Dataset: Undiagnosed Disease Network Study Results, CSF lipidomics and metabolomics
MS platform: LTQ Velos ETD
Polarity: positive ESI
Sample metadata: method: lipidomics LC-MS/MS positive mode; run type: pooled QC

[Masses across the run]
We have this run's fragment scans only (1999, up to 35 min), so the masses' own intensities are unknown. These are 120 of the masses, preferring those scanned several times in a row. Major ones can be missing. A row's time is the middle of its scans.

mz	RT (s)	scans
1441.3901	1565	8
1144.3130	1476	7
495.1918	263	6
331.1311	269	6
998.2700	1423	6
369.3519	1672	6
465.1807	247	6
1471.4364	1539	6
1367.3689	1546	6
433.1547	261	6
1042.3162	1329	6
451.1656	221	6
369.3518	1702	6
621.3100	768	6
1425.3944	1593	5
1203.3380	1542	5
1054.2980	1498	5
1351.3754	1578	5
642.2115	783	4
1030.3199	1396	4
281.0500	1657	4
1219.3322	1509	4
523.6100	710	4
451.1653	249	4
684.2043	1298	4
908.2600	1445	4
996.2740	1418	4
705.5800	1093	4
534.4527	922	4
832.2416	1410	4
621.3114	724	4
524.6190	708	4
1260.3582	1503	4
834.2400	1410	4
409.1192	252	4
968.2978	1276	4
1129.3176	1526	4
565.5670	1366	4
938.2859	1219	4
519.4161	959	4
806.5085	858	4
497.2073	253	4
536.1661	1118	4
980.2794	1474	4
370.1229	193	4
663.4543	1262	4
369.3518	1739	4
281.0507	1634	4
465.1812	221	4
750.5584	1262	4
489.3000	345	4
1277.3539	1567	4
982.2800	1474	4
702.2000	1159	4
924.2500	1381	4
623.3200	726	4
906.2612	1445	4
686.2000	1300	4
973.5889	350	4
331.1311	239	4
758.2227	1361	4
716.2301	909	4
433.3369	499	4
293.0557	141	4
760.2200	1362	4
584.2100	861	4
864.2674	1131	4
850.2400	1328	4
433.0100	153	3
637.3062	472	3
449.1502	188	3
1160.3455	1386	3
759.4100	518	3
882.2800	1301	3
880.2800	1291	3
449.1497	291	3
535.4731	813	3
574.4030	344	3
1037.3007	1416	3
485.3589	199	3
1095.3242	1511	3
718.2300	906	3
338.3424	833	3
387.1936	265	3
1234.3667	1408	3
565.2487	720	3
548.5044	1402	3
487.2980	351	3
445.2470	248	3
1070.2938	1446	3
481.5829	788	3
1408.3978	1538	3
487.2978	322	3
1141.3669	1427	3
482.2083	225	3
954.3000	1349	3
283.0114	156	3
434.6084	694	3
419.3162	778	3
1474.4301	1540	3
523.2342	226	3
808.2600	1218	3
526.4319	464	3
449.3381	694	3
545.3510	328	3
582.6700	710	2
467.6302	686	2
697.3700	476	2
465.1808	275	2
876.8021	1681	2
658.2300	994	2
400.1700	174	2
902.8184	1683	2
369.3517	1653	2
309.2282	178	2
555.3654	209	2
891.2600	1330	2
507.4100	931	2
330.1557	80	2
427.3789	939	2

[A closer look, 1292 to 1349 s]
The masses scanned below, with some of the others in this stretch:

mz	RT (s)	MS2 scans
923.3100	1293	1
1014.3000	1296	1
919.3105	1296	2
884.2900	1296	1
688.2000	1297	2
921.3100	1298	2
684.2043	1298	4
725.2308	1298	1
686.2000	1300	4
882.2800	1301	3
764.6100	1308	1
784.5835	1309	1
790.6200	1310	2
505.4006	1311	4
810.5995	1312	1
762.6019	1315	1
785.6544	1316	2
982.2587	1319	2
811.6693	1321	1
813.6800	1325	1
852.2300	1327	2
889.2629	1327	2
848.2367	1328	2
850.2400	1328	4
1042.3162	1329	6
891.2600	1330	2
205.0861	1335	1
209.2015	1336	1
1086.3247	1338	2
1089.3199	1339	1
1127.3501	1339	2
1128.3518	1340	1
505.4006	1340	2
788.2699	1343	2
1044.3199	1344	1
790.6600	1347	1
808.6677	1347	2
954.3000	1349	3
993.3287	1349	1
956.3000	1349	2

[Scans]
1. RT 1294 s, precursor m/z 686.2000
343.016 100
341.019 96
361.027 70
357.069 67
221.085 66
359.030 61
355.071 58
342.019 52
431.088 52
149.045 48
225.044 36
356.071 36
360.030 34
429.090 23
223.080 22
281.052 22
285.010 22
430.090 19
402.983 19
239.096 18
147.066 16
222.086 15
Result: Small ions: 149.045 C5H9O5+, 147.066 C6H11O4+. No formula scored well. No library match.

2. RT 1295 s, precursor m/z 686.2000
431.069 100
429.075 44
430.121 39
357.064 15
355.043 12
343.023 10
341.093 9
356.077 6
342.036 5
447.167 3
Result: Likely siloxane background ion. A better scan would help confirm this. (p = 0.93)

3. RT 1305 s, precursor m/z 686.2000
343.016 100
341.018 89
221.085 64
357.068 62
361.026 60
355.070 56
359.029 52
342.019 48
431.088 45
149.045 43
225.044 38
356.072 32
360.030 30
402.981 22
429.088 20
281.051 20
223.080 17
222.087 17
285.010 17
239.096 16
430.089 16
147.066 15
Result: Small ions: 149.045 C5H9O5+, 147.066 C6H11O4+. No formula scored well. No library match.

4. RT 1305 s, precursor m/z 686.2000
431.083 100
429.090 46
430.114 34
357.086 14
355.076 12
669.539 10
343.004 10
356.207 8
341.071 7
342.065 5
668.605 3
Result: Likely siloxane background ion. A better scan would help confirm this. (p = 0.93)

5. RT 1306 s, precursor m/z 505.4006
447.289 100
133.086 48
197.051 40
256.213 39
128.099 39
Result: Best ion formula, uncertain: C30H53N2O4+. A better scan would help confirm this.

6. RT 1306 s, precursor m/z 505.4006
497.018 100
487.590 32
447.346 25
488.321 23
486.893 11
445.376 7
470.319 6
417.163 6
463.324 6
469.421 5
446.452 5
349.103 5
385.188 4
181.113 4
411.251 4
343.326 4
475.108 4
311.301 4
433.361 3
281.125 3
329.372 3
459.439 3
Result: Best ion formula, uncertain: C30H53N2O4+. A better scan would help confirm this.

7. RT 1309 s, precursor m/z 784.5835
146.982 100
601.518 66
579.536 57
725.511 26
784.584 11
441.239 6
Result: Best ion formula, uncertain: C42H84NNaO8P+. (p = 0.63). Class: Glycerophospholipids.
Peak assignments: m/z 784.584 C42H84NNaO8P+ (precursor); m/z 725.511 C39H75NaO8P+ (C3H9N lost); m/z 601.518 C37H70NaO4+; m/z 579.536 C37H71O4+; m/z 441.239 C21H39NaO6P+; m/z 146.982 C2H5NaO4P+

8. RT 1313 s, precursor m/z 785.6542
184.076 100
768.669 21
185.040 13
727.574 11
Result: Ion C45H90N2O6P+, likely [M+H]+ of C45H89N2O6P; structure open. (p = 0.90). Class: Sphingolipids.
Peak assignments: m/z 727.574 C41H80N2O6P+ (C4H10 lost); m/z 184.076 C12H10NO+

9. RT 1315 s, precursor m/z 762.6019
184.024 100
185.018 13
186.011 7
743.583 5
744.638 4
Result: A weak lead: PC 34:0, C42H84NO8P, [M+H]+. A better scan would help confirm this. (p = 0.67).
Peak assignments: m/z 184.024 C7H6NO5+

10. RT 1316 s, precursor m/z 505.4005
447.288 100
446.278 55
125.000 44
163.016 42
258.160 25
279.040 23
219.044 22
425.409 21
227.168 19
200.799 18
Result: Best ion formula, uncertain: C30H53N2O4+. A better scan would help confirm this.

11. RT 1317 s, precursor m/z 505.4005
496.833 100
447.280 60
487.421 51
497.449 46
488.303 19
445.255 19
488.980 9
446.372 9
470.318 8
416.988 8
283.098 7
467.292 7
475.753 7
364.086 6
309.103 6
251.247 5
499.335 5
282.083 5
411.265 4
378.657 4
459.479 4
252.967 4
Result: Best ion formula, uncertain: C30H53N2O4+. A better scan would help confirm this.

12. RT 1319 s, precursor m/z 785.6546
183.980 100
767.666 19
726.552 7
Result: A weak lead: SM 40:2;O2, C45H89N2O6P, [M+H]+. (p = 0.63)

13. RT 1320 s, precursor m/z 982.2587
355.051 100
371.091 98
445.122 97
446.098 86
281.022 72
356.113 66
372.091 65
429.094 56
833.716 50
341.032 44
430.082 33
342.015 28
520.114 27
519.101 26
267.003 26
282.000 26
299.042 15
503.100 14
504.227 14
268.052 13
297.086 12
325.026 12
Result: Likely siloxane background ion. A better scan would help confirm this. (p = 0.93)

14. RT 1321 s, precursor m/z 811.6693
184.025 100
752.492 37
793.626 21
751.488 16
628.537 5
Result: Best ion formula, uncertain: C47H92N2O6P+. A better scan would help confirm this.

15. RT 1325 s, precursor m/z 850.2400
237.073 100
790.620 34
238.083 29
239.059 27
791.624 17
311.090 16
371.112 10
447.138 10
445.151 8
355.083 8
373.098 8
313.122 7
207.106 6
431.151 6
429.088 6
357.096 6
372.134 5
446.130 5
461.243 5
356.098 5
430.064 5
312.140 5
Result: Best ion formula, uncertain: C38H44NO21+. Much of the strong signal is not assigned to this ion.

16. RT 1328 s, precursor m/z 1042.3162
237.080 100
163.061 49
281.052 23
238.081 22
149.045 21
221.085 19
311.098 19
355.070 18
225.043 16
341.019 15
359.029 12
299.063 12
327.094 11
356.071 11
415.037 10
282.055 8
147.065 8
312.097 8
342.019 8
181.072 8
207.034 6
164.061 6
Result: Small ions: 163.061 C6H11O5+, 147.065 C6H11O4+. Often a marker: 163.061 (hexose oxonium); isomers are possible. No formula scored well. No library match.

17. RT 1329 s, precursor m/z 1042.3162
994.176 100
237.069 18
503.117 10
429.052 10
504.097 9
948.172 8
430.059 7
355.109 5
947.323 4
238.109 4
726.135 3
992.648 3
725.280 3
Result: Likely siloxane background ion. A better scan would help confirm this. (p = 0.93)

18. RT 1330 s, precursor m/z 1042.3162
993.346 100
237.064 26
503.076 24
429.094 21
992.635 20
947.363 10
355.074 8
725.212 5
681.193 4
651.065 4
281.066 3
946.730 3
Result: Likely siloxane background ion. A better scan would help confirm this. (p = 0.93)

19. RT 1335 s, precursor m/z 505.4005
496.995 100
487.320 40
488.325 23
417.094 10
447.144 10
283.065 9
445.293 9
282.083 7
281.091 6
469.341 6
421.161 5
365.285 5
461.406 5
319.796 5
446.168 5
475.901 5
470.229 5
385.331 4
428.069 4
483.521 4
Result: Best ion formula, uncertain: C30H53N2O4+. A better scan would help confirm this. Much of the strong signal is not assigned to this ion.

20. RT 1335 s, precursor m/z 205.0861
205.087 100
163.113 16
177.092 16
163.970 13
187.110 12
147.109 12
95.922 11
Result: Best ion formula, uncertain: C12H13O3+. A better scan would help confirm this.

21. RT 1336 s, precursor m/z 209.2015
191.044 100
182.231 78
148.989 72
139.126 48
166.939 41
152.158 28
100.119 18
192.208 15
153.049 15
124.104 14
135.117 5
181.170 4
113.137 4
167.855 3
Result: Ion formula C13H25N2+; adduct and structure open. A better scan would help confirm this. Much of the strong signal is not assigned to this ion.

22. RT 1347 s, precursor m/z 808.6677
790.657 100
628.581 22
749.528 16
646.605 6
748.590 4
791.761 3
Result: Ion C48H90NO8+, likely [M+H]+ of C48H89NO8; structure open. A better scan would help confirm this. (p = 0.88).
Peak assignments: m/z 790.657 C48H88NO7+ (H2O lost); m/z 628.581 C42H76O3+•

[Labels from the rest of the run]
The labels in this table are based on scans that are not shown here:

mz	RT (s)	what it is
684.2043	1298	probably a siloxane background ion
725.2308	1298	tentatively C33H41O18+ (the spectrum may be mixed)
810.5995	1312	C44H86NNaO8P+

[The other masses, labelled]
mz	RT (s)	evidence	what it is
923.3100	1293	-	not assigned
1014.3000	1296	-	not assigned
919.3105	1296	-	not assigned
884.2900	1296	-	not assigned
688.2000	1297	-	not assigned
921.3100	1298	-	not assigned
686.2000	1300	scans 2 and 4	probably a siloxane background ion
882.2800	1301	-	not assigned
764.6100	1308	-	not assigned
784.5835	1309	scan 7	tentatively C42H84NNaO8P+
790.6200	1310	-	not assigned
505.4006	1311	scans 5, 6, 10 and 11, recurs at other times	tentatively C30H53N2O4+ (perhaps background, or a peak's tail)
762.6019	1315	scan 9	tentatively PC 34:0, C42H84NO8P [M+H]+
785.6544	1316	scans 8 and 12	tentatively SM 40:2;O2, C45H89N2O6P [M+H]+
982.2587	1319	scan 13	probably a siloxane background ion
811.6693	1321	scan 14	tentatively C47H92N2O6P+
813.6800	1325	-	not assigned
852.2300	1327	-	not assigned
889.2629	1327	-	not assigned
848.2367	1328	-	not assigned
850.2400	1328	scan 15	tentatively C38H44NO21+ (the spectrum may be mixed)
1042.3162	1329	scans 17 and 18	probably a siloxane background ion
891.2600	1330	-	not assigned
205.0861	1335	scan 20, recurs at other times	tentatively C12H13O3+ (perhaps background, or a peak's tail)
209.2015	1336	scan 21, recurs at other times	probably C13H25N2+ (the spectrum may be mixed) (perhaps background, or a peak's tail)
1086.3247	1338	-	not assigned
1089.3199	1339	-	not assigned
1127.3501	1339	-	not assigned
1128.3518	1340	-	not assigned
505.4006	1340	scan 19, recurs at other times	tentatively C30H53N2O4+ (the spectrum may be mixed) (perhaps background, or a peak's tail)
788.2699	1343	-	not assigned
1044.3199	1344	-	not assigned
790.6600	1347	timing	probably [M+H-H2O]+ of the molecule that gives 808.6677 (C48H89NO8)
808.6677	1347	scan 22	probably C48H89NO8 [M+H]+
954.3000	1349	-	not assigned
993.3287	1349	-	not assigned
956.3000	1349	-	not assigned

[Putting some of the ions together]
- At 1347 s, 2 masses probably come from one molecule, C48H89NO8: 808.6677 [M+H]+ and 790.6600 [M+H-H2O]+.